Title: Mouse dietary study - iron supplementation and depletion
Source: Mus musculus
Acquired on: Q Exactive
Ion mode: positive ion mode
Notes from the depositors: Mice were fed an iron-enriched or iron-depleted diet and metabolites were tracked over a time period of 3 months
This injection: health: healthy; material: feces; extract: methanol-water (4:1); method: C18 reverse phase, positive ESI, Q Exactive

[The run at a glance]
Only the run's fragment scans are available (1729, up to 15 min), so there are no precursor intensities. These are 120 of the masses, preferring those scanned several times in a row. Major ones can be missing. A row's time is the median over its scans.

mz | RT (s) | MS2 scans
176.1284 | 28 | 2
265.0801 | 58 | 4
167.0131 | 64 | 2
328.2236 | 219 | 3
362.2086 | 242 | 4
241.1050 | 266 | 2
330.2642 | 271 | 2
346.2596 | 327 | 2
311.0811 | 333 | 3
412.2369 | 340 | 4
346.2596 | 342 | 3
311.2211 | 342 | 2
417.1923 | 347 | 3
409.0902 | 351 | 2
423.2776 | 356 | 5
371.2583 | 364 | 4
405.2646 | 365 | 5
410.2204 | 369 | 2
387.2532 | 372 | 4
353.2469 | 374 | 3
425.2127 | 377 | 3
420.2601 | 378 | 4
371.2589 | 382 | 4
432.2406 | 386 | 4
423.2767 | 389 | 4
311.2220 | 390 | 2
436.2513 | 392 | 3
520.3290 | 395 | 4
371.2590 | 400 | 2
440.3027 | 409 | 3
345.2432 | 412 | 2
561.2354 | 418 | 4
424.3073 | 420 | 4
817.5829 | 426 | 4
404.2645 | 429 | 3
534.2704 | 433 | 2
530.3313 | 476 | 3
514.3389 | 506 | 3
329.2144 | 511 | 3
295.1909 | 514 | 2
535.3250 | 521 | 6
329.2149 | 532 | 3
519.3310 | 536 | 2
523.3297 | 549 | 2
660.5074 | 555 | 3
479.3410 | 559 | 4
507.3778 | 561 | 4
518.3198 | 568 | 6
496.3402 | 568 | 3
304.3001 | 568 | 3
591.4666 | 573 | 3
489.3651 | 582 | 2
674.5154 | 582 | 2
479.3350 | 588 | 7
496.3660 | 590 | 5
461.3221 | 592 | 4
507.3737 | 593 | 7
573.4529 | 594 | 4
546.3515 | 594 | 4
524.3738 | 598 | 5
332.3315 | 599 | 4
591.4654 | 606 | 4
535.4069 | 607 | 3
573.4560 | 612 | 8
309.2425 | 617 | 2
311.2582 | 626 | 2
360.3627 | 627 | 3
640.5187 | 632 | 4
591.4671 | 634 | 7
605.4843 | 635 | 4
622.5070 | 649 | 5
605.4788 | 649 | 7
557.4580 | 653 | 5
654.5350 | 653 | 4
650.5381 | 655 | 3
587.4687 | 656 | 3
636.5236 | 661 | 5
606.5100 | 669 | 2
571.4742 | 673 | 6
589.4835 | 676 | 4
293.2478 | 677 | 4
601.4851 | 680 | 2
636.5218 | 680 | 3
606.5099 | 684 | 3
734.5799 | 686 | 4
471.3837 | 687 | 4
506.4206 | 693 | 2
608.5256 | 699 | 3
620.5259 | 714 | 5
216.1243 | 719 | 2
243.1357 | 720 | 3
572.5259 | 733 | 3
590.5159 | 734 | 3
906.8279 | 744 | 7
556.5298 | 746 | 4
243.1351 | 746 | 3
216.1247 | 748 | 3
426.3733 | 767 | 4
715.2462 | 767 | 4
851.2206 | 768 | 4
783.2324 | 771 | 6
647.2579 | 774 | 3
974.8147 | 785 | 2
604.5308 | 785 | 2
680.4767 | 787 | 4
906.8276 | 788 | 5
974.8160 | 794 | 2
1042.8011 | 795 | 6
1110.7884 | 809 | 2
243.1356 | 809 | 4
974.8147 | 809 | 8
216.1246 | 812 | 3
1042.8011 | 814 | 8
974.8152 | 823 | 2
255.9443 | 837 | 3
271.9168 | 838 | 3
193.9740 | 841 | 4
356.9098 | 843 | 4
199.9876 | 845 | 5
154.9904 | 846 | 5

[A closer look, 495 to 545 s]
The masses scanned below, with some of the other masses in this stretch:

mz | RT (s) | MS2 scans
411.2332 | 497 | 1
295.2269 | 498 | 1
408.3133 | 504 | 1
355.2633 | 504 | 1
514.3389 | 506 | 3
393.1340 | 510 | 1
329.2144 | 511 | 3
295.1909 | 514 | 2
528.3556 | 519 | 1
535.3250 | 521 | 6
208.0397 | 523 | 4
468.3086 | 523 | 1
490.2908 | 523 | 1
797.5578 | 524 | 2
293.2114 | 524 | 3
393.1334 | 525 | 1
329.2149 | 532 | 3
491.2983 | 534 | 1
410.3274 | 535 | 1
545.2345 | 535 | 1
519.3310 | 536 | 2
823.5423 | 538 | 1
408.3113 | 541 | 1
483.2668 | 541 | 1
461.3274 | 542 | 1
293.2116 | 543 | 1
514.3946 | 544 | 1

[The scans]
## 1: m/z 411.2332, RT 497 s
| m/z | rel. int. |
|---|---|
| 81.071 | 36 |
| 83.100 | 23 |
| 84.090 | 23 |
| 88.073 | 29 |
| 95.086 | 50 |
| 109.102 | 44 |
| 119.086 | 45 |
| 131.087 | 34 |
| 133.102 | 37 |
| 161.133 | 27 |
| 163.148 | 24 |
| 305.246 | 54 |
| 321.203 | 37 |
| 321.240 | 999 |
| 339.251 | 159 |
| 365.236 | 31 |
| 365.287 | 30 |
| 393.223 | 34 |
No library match. Candidate ion formulas, none certain: C17H35N2O9+ 0.46. Low-mass fragments fit 95.086 C7H11+.

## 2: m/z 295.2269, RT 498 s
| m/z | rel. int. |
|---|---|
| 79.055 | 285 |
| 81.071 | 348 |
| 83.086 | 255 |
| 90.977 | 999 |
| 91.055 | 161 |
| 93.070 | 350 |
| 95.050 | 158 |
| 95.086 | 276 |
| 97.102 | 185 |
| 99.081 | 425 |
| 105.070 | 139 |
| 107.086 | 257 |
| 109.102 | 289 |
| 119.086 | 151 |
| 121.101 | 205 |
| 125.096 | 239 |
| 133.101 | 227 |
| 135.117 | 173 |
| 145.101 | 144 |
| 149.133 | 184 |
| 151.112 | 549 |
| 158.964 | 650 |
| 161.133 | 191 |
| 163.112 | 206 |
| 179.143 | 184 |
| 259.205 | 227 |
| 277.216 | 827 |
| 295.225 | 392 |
Ion formula C18H31O3+; adduct and structure open.
Peak assignments:
- 295.225 C18H31O3+ (precursor)
- 277.216 C18H29O2+ (H2O lost)
- 259.205 C18H27O+ (2 H2O lost)
- 179.143 C12H19O+ (C6H12O2 lost)
- 163.112 C11H15O+ (C7H16O2 lost)
- 161.133 C12H17+ (C6H14O3 lost)
- 151.112 C10H15O+ (C8H16O2 lost)
- 149.133 C11H17+ (C7H14O3 lost)
- 145.101 C11H13+
- 135.117 C10H15+ (C8H16O3 lost)
- 133.101 C10H13+ (C8H18O3 lost)
- 125.096 C8H13O+ (C10H18O2 lost)
- 121.101 C9H13+ (C9H18O3 lost)
- 119.086 C9H11+ (C9H20O3 lost)
- 109.102 C8H13+ (C10H18O3 lost)
- 107.086 C8H11+ (C10H20O3 lost)
- 105.070 C8H9+ (C10H22O3 lost)
- 99.081 C6H11O+ (C12H20O2 lost)
- 97.102 C7H13+ (C11H18O3 lost)
- 95.086 C7H11+
- 95.050 C6H7O+
- 93.070 C7H9+
- 91.055 C7H7+
- 83.086 C6H11+
- 81.071 C6H9+
- 79.055 C6H7+

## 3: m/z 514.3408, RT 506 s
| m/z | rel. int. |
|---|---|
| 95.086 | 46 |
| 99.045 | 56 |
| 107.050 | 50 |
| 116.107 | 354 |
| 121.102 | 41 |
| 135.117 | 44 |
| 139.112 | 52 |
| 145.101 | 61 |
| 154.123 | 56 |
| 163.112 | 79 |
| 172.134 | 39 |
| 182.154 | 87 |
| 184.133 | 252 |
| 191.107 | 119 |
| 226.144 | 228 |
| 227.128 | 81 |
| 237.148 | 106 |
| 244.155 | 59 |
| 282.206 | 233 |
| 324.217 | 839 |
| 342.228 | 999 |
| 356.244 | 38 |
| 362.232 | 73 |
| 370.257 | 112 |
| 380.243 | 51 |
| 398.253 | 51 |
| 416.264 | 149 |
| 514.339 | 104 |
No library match. Formula: undetermined. Low-mass fragments fit 145.101 C11H13+, 116.107 C6H14NO+, 107.050 C7H7O+, 99.045 C5H7O2+.

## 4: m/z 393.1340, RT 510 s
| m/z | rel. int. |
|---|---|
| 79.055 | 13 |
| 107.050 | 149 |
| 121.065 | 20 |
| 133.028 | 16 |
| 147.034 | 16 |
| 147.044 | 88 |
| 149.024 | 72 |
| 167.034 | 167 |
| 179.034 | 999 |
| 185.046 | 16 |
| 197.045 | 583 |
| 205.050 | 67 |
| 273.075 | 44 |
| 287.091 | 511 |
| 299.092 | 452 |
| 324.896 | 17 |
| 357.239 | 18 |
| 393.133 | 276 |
Likely formula C23H20O6 ([M+H]+, ion C23H21O6+). Class: Diarylheptanoids.
Structure candidates for C23H20O6 [M+H]+, most likely first:
- 0.17 COc1cc(O)c(Cc2ccccc2O)c(O)c1C(=O)C=Cc1ccc(O)cc1
- 0.14 methylphelligrin A, COc1cc2c(c(O)c1Cc1ccccc1O)C(=O)CC(c1ccc(O)cc1)O2
- 0.11 Methylphelligrin B, COc1cc(O)c2c(c1Cc1ccccc1O)OC(c1ccc(O)cc1)CC2=O
- 0.10 COc1cc(O)c(Cc2ccccc2O)c2c1C(=O)CC(c1ccc(O)cc1)O2 (in silico)
- 0.48 something else
Peak assignments:
- 393.133 C23H21O6+ (precursor)
- 299.092 C17H15O5+ (C6H6O lost)
- 287.091 C16H15O5+ (C7H6O lost)
- 273.075 C15H13O5+ (C8H8O lost)
- 205.050 C11H9O4+ (C12H12O2 lost)
- 197.045 C9H9O5+ (C14H12O lost)
- 179.034 C9H7O4+
- 167.034 C8H7O4+
- 149.024 C8H5O3+
- 147.044 C9H7O2+
- 107.050 C7H7O+

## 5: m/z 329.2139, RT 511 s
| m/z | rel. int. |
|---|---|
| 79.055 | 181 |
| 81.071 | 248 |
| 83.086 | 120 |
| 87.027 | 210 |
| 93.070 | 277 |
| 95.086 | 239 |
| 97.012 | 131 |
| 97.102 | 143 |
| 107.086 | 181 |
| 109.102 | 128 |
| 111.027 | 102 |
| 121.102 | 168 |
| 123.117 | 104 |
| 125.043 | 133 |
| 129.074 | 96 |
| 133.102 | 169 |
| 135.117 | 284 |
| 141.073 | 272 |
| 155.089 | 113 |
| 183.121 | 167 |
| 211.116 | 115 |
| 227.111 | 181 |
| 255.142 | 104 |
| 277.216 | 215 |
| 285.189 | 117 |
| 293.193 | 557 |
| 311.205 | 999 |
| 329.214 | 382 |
Best ion formula, uncertain: C18H33O3S+.
Peak assignments:
- 329.214 C18H33O3S+ (precursor)
- 311.205 C18H31O2S+ (H2O lost)
- 285.189 C16H29O2S+ (C2H4O lost)
- 277.216 C18H29O2+
- 255.142 C14H23O2S+ (C4H10O lost)
- 227.111 C12H19O2S+ (C6H14O lost)
- 211.116 C12H19OS+ (C6H14O2 lost)
- 183.121 C11H19S+ (C7H14O3 lost)
- 155.089 C9H15S+ (C9H18O3 lost)
- 141.073 C8H13S+ (C10H20O3 lost)
- 135.117 C10H15+ (C8H18O3S lost)
- 133.102 C10H13+
- 129.074 C7H13S+
- 125.043 C7H9S+
- 123.117 C9H15+
- 121.102 C9H13+
- 111.027 C6H7S+
- 109.102 C8H13+
- 107.086 C8H11+
- 97.102 C7H13+
- 97.012 C5H5S+
- 95.086 C7H11+
- 93.070 C7H9+
- 87.027 C4H7S+
- 83.086 C6H11+
- 81.071 C6H9+
- 79.055 C6H7+

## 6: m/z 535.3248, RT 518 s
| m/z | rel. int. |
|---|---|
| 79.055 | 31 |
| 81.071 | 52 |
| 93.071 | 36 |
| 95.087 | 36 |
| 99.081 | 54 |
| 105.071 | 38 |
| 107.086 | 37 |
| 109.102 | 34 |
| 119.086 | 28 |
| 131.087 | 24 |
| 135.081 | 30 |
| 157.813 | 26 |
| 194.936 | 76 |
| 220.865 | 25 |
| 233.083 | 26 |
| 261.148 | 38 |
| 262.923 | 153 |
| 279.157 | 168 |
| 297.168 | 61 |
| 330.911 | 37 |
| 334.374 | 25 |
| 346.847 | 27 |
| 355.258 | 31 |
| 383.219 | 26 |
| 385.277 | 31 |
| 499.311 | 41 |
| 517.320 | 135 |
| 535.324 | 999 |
Ion formula C28H48NaO8+; adduct and structure open.

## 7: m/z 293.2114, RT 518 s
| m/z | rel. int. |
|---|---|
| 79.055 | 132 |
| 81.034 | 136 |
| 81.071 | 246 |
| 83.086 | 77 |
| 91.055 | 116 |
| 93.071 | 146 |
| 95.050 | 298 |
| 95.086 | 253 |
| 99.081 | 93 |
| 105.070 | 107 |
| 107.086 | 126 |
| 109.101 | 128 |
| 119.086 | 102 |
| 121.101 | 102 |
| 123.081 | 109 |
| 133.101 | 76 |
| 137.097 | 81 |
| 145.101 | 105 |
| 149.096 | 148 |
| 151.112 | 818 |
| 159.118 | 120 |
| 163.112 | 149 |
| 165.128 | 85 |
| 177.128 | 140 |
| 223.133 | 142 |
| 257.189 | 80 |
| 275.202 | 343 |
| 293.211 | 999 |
Ion formula C18H29O3+; adduct and structure open.
Peak assignments:
- 293.211 C18H29O3+ (precursor)
- 275.202 C18H27O2+ (H2O lost)
- 223.133 C13H19O3+ (C5H10 lost)
- 177.128 C12H17O+ (C6H12O2 lost)
- 165.128 C11H17O+ (C7H12O2 lost)
- 163.112 C11H15O+ (C7H14O2 lost)
- 159.118 C12H15+ (C6H14O3 lost)
- 151.112 C10H15O+ (C8H14O2 lost)
- 149.096 C10H13O+ (C8H16O2 lost)
- 145.101 C11H13+ (C7H16O3 lost)
- 137.097 C9H13O+ (C9H16O2 lost)
- 133.101 C10H13+ (C8H16O3 lost)
- 123.081 C8H11O+ (C10H18O2 lost)
- 121.101 C9H13+ (C9H16O3 lost)
- 119.086 C9H11+ (C9H18O3 lost)
- 109.101 C8H13+ (C10H16O3 lost)
- 107.086 C8H11+ (C10H18O3 lost)
- 105.070 C8H9+ (C10H20O3 lost)
- 99.081 C6H11O+ (C12H18O2 lost)
- 95.086 C7H11+ (C11H18O3 lost)
- 95.050 C6H7O+ (C12H22O2 lost)
- 93.071 C7H9+
- 91.055 C7H7+
- 83.086 C6H11+
- 81.071 C6H9+
- 81.034 C5H5O+
- 79.055 C6H7+

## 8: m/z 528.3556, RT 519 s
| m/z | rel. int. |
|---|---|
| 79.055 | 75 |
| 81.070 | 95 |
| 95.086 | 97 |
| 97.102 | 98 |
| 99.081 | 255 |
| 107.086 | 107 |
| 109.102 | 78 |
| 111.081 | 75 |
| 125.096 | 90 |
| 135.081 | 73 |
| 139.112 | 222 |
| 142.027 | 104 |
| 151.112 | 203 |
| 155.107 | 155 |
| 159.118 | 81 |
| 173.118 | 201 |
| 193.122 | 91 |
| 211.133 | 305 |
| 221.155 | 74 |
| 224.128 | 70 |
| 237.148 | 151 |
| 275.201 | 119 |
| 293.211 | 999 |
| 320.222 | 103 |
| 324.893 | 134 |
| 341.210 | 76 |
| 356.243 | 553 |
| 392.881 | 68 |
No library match. Candidate ion formulas, none certain: C28H50NO8+ 0.11. Low-mass fragments fit 159.118 C12H15+, 135.081 C9H11O+, 125.096 C8H13O+, 111.081 C7H11O+, 109.102 C8H13+, 107.086 C8H11+, 99.081 C6H11O+, 97.102 C7H13+, 95.086 C7H11+, 81.070 C6H9+, 79.055 C6H7+.

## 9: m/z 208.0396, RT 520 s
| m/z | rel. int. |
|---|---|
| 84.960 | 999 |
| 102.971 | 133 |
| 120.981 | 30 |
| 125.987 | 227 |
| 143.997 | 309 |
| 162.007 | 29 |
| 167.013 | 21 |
Reads as calcium adduct ion (CaC7H10N3O2+).

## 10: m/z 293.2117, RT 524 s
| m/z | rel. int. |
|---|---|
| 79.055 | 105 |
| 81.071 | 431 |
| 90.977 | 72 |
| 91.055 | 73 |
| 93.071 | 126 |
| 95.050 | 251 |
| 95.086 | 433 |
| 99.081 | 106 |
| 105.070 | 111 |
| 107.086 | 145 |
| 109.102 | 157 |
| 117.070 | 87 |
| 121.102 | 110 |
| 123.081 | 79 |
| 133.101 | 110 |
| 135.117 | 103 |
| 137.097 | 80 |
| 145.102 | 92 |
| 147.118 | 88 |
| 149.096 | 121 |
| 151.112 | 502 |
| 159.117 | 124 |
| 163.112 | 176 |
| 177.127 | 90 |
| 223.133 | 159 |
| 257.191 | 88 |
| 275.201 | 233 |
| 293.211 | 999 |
Ion formula C18H29O3+; adduct and structure open.
Peak assignments:
- 293.211 C18H29O3+ (precursor)
- 275.201 C18H27O2+ (H2O lost)
- 257.191 C18H25O+ (2 H2O lost)
- 223.133 C13H19O3+ (C5H10 lost)
- 177.127 C12H17O+ (C6H12O2 lost)
- 163.112 C11H15O+ (C7H14O2 lost)
- 159.117 C12H15+ (C6H14O3 lost)
- 151.112 C10H15O+ (C8H14O2 lost)
- 149.096 C10H13O+ (C8H16O2 lost)
- 147.118 C11H15+ (C7H14O3 lost)
- 145.102 C11H13+ (C7H16O3 lost)
- 137.097 C9H13O+ (C9H16O2 lost)
- 135.117 C10H15+ (C8H14O3 lost)
- 133.101 C10H13+ (C8H16O3 lost)
- 123.081 C8H11O+ (C10H18O2 lost)
- 121.102 C9H13+ (C9H16O3 lost)
- 117.070 C9H9+ (C9H20O3 lost)
- 109.102 C8H13+ (C10H16O3 lost)
- 107.086 C8H11+ (C10H18O3 lost)
- 105.070 C8H9+ (C10H20O3 lost)
- 99.081 C6H11O+ (C12H18O2 lost)
- 95.086 C7H11+ (C11H18O3 lost)
- 95.050 C6H7O+ (C12H22O2 lost)
- 93.071 C7H9+
- 91.055 C7H7+
- 81.071 C6H9+
- 79.055 C6H7+

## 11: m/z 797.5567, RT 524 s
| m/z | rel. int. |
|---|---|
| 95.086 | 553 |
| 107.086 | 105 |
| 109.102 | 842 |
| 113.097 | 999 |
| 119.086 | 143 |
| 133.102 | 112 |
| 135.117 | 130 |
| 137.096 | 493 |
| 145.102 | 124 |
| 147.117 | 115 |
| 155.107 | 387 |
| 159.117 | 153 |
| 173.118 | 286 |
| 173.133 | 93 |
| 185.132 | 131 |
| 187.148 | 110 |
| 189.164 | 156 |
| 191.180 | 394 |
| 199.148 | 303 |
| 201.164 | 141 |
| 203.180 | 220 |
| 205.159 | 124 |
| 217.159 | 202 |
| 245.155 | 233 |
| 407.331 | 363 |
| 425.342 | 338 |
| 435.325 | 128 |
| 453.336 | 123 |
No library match. Formula: undetermined. Low-mass fragments fit 173.133 C13H17+, 173.118 C9H17O3+, 159.117 C12H15+, 147.117 C11H15+, 145.102 C11H13+, 137.096 C9H13O+, 135.117 C10H15+, 133.102 C10H13+, 119.086 C9H11+, 113.097 C7H13O+, 109.102 C8H13+, 107.086 C8H11+, 95.086 C7H11+.

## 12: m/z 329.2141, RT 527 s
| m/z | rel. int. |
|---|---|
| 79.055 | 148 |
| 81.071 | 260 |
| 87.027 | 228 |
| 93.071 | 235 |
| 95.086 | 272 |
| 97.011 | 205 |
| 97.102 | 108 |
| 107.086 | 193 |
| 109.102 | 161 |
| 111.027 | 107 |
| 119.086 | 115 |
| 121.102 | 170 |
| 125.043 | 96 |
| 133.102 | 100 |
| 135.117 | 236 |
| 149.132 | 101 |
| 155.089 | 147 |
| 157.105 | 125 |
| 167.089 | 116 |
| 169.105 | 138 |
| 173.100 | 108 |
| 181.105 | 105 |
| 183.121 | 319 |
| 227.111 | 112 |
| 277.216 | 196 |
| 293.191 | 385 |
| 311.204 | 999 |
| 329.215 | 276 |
Ion formula C18H33O3S+; adduct and structure open.
Peak assignments:
- 329.215 C18H33O3S+ (precursor)
- 311.204 C18H31O2S+ (H2O lost)
- 277.216 C18H29O2+
- 227.111 C12H19O2S+ (C6H14O lost)
- 183.121 C11H19S+ (C7H14O3 lost)
- 181.105 C11H17S+ (C7H16O3 lost)
- 173.100 C9H17OS+ (C9H16O2 lost)
- 169.105 C10H17S+ (C8H16O3 lost)
- 167.089 C10H15S+ (C8H18O3 lost)
- 157.105 C9H17S+ (C9H16O3 lost)
- 155.089 C9H15S+ (C9H18O3 lost)
- 149.132 C11H17+ (C7H16O3S lost)
- 135.117 C10H15+ (C8H18O3S lost)
- 133.102 C10H13+
- 125.043 C7H9S+
- 121.102 C9H13+
- 119.086 C9H11+
- 111.027 C6H7S+
- 109.102 C8H13+
- 107.086 C8H11+
- 97.102 C7H13+
- 97.011 C5H5S+
- 95.086 C7H11+
- 93.071 C7H9+
- 87.027 C4H7S+
- 81.071 C6H9+
- 79.055 C6H7+

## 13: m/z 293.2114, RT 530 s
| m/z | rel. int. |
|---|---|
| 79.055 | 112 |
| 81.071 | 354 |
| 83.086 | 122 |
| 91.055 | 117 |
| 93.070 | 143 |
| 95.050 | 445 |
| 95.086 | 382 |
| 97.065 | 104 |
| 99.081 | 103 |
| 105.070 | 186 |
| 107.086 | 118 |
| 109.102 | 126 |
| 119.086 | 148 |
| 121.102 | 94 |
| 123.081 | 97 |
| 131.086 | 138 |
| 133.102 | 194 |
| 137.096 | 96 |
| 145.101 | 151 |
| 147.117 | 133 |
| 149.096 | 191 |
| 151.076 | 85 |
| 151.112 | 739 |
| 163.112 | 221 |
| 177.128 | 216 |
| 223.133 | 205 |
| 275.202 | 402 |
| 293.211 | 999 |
Ion formula C18H29O3+; adduct and structure open.
Peak assignments:
- 293.211 C18H29O3+ (precursor)
- 275.202 C18H27O2+ (H2O lost)
- 223.133 C13H19O3+ (C5H10 lost)
- 177.128 C12H17O+ (C6H12O2 lost)
- 163.112 C11H15O+ (C7H14O2 lost)
- 151.112 C10H15O+ (C8H14O2 lost)
- 151.076 C9H11O2+ (C9H18O lost)
- 149.096 C10H13O+ (C8H16O2 lost)
- 147.117 C11H15+ (C7H14O3 lost)
- 145.101 C11H13+ (C7H16O3 lost)
- 137.096 C9H13O+ (C9H16O2 lost)
- 133.102 C10H13+ (C8H16O3 lost)
- 131.086 C10H11+ (C8H18O3 lost)
- 123.081 C8H11O+ (C10H18O2 lost)
- 121.102 C9H13+ (C9H16O3 lost)
- 119.086 C9H11+ (C9H18O3 lost)
- 109.102 C8H13+ (C10H16O3 lost)
- 107.086 C8H11+ (C10H18O3 lost)
- 105.070 C8H9+ (C10H20O3 lost)
- 99.081 C6H11O+ (C12H18O2 lost)
- 97.065 C6H9O+ (C12H20O2 lost)
- 95.086 C7H11+ (C11H18O3 lost)
- 95.050 C6H7O+ (C12H22O2 lost)
- 93.070 C7H9+
- 91.055 C7H7+
- 83.086 C6H11+
- 81.071 C6H9+
- 79.055 C6H7+

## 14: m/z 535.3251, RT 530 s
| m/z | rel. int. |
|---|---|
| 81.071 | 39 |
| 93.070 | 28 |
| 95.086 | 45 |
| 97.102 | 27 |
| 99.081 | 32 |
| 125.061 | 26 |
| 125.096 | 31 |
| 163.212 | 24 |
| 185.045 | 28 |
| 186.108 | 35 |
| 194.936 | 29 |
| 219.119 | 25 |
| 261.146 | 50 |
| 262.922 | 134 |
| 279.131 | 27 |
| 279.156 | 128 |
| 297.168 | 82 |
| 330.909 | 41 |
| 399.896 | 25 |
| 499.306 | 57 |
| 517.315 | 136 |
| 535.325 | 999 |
Ion formula C28H48NaO8+; adduct and structure open.
Peak assignments:
- 535.325 C28H48NaO8+ (precursor)
- 517.315 C28H46NaO7+ (H2O lost)
- 297.168 C14H26NaO5+
- 279.156 C14H24NaO4+
- 261.146 C14H22NaO3+
- 185.045 C8H9O5+
- 125.096 C8H13O+
- 125.061 C7H9O2+
- 99.081 C6H11O+
- 97.102 C7H13+
- 95.086 C7H11+
- 93.070 C7H9+
- 81.071 C6H9+

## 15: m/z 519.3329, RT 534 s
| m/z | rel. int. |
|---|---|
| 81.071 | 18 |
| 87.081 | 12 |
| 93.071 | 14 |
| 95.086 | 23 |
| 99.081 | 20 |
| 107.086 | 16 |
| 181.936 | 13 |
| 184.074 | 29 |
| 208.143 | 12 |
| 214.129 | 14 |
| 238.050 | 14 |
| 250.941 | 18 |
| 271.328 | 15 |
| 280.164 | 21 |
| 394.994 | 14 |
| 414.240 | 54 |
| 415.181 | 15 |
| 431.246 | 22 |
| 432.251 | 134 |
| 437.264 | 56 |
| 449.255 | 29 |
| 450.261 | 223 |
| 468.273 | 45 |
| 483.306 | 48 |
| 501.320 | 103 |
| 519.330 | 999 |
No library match. Formula: undetermined. Low-mass fragments fit 107.086 C8H11+, 99.081 C6H11O+, 95.086 C7H11+, 93.071 C7H9+, 87.081 C5H11O+, 81.071 C6H9+.

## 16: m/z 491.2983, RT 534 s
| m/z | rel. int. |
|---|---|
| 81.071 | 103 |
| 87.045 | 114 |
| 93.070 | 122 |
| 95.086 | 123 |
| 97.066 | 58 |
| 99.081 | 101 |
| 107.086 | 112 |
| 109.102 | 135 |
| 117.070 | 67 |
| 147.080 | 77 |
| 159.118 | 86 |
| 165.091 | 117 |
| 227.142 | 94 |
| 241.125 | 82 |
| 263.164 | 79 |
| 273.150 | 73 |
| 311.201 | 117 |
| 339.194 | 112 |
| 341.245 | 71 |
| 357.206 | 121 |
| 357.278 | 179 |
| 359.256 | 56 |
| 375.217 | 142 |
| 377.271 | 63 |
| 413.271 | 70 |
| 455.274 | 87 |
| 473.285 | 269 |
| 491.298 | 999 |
Best ion formula, uncertain: C26H44NaO7+.
Peak assignments:
- 491.298 C26H44NaO7+ (precursor)
- 413.271 C26H37O4+
- 377.271 C23H37O4+ (C3H7NaO3 lost)
- 359.256 C21H36NaO3+ (C5H8O4 lost)
- 357.206 C20H30NaO4+ (C6H14O3 lost)
- 341.245 C21H34NaO2+ (C5H10O5 lost)
- 263.164 C16H23O3+
- 227.142 C14H20NaO+
- 165.091 C10H13O2+
- 159.118 C12H15+
- 147.080 C10H11O+
- 117.070 C9H9+
- 109.102 C8H13+
- 107.086 C8H11+
- 99.081 C6H11O+
- 97.066 C6H9O+
- 95.086 C7H11+
- 93.070 C7H9+
- 87.045 C4H7O2+
- 81.071 C6H9+

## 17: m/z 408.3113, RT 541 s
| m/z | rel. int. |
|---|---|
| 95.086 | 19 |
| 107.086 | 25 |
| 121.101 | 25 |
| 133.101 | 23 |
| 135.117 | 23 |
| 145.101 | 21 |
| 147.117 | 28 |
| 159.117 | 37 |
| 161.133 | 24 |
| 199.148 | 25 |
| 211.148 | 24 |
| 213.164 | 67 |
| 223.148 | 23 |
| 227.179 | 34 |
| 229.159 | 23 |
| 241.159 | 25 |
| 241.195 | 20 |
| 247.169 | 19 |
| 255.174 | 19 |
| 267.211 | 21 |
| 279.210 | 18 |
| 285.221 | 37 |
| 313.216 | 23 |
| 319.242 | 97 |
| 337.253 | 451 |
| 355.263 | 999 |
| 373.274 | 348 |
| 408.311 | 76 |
Likely formula C24H38O4 ([M+NH4]+, ion C24H42NO4+).
Structure candidates for C24H38O4 [M+NH4]+, most likely first:
- 0.28 12alpha-hydroxy-3-oxo-5beta-cholan-24-oate, CC(CCC(=O)O)C1CCC2C3CCC4CC(=O)CCC4(C)C3CC(O)C12C
- 0.21 7alpha-hydroxy-3-oxo-5beta-cholan-24-oate, CC(CCC(=O)O)C1CCC2C3C(O)CC4CC(=O)CCC4(C)C3CCC12C
- 0.03 CC(CCC(=O)O)C1CCC2C3CC(=O)C4CC(O)CCC4(C)C3CCC12C
- 0.48 something else
Peak assignments:
- 408.311 C24H42NO4+ (precursor)
- 373.274 C24H37O3+ (H2O + NH3 lost)
- 355.263 C24H35O2+ (2 H2O + NH3 lost)
- 337.253 C24H33O+
- 319.242 C24H31+
- 213.164 C16H21+

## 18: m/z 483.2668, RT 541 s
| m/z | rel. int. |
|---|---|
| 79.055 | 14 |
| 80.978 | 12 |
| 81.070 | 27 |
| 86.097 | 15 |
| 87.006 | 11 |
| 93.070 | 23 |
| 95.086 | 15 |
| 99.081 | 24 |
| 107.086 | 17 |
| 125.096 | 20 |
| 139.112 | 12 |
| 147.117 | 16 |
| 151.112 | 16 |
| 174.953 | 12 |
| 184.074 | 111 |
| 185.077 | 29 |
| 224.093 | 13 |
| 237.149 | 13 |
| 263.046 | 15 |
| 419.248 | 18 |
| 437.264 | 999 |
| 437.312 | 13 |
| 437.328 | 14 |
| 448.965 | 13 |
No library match. Candidate ion formulas, none certain: C19H39N4O10+ 0.42. Precursor loses CH2O2 to 437.264.

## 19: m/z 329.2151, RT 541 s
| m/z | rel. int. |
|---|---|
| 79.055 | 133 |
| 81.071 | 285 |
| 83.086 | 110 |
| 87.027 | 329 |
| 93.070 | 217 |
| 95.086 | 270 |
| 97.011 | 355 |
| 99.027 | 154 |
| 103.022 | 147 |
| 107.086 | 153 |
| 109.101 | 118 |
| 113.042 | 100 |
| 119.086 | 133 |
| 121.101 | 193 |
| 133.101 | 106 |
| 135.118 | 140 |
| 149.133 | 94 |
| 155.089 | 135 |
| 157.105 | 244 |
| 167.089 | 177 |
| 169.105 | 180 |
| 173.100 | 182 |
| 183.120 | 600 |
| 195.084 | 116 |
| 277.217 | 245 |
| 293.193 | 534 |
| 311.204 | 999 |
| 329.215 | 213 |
Ion formula C18H33O3S+; adduct and structure open.
Peak assignments:
- 329.215 C18H33O3S+ (precursor)
- 311.204 C18H31O2S+ (H2O lost)
- 293.193 C18H29OS+ (2 H2O lost)
- 277.217 C18H29O2+
- 183.120 C11H19S+ (C7H14O3 lost)
- 173.100 C9H17OS+ (C9H16O2 lost)
- 169.105 C10H17S+ (C8H16O3 lost)
- 167.089 C10H15S+ (C8H18O3 lost)
- 157.105 C9H17S+ (C9H16O3 lost)
- 155.089 C9H15S+ (C9H18O3 lost)
- 149.133 C11H17+ (C7H16O3S lost)
- 135.118 C10H15+ (C8H18O3S lost)
- 133.101 C10H13+
- 121.101 C9H13+
- 119.086 C9H11+
- 113.042 C6H9S+
- 109.101 C8H13+
- 107.086 C8H11+
- 103.022 C4H7OS+
- 99.027 C5H7S+
- 97.011 C5H5S+
- 95.086 C7H11+
- 93.070 C7H9+
- 87.027 C4H7S+
- 83.086 C6H11+
- 81.071 C6H9+
- 79.055 C6H7+

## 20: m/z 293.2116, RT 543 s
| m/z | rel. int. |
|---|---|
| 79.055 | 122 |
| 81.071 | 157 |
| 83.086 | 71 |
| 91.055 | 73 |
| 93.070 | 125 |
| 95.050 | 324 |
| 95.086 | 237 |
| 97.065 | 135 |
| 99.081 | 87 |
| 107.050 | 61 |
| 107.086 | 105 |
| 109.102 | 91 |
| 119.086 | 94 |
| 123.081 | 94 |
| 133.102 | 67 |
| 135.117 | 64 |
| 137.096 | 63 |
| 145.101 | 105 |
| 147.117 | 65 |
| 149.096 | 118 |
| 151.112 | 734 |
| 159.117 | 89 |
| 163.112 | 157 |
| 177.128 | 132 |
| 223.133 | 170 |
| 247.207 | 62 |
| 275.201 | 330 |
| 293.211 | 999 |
Ion formula C18H29O3+; adduct and structure open.
Peak assignments:
- 293.211 C18H29O3+ (precursor)
- 275.201 C18H27O2+ (H2O lost)
- 247.207 C17H27O+ (CH2O2 lost)
- 223.133 C13H19O3+ (C5H10 lost)
- 177.128 C12H17O+ (C6H12O2 lost)
- 163.112 C11H15O+ (C7H14O2 lost)
- 159.117 C12H15+ (C6H14O3 lost)
- 151.112 C10H15O+ (C8H14O2 lost)
- 149.096 C10H13O+ (C8H16O2 lost)
- 147.117 C11H15+ (C7H14O3 lost)
- 145.101 C11H13+ (C7H16O3 lost)
- 137.096 C9H13O+ (C9H16O2 lost)
- 135.117 C10H15+ (C8H14O3 lost)
- 133.102 C10H13+ (C8H16O3 lost)
- 123.081 C8H11O+ (C10H18O2 lost)
- 119.086 C9H11+ (C9H18O3 lost)
- 109.102 C8H13+ (C10H16O3 lost)
- 107.086 C8H11+ (C10H18O3 lost)
- 107.050 C7H7O+ (C11H22O2 lost)
- 99.081 C6H11O+ (C12H18O2 lost)
- 97.065 C6H9O+ (C12H20O2 lost)
- 95.086 C7H11+ (C11H18O3 lost)
- 95.050 C6H7O+ (C12H22O2 lost)
- 93.070 C7H9+
- 91.055 C7H7+
- 83.086 C6H11+
- 81.071 C6H9+
- 79.055 C6H7+

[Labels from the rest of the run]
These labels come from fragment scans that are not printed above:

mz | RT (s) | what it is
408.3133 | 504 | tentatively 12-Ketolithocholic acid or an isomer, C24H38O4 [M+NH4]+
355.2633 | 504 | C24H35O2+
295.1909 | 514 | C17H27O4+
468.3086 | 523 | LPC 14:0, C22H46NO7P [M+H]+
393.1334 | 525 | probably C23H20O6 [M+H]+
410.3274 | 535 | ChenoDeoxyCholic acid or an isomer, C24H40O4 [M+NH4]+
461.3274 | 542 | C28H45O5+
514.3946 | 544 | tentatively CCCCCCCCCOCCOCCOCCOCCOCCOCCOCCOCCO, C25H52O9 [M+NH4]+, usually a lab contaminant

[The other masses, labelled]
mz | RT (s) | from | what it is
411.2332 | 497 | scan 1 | unlabelled
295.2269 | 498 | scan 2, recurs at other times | C18H31O3+ (perhaps background, or a peak's tail)
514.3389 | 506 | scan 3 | unlabelled
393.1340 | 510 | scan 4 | probably C23H20O6 [M+H]+
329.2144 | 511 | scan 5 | tentatively C18H33O3S+
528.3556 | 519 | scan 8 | unlabelled
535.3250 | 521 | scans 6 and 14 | probably C28H48NaO8+
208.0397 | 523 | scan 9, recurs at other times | probably a calcium adduct ion (perhaps background, or a peak's tail)
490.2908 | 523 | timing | probably [M+Na]+ of the molecule that gives 468.3086 (LPC 14:0)
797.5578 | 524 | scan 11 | unlabelled
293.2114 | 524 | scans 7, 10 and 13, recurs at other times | C18H29O3+ (perhaps background, or a peak's tail)
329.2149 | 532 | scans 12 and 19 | C18H33O3S+
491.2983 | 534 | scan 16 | tentatively C26H44NaO7+
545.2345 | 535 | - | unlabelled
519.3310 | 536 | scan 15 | unlabelled
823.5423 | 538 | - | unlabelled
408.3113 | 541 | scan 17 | probably C24H38O4 [M+NH4]+
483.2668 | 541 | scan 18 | unlabelled
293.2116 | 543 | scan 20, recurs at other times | C18H29O3+ (perhaps background, or a peak's tail)

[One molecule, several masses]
- At 523 s, 2 masses probably come from one molecule, LPC 14:0 (C22H46NO7P): 468.3086 [M+H]+ and 490.2908 [M+Na]+.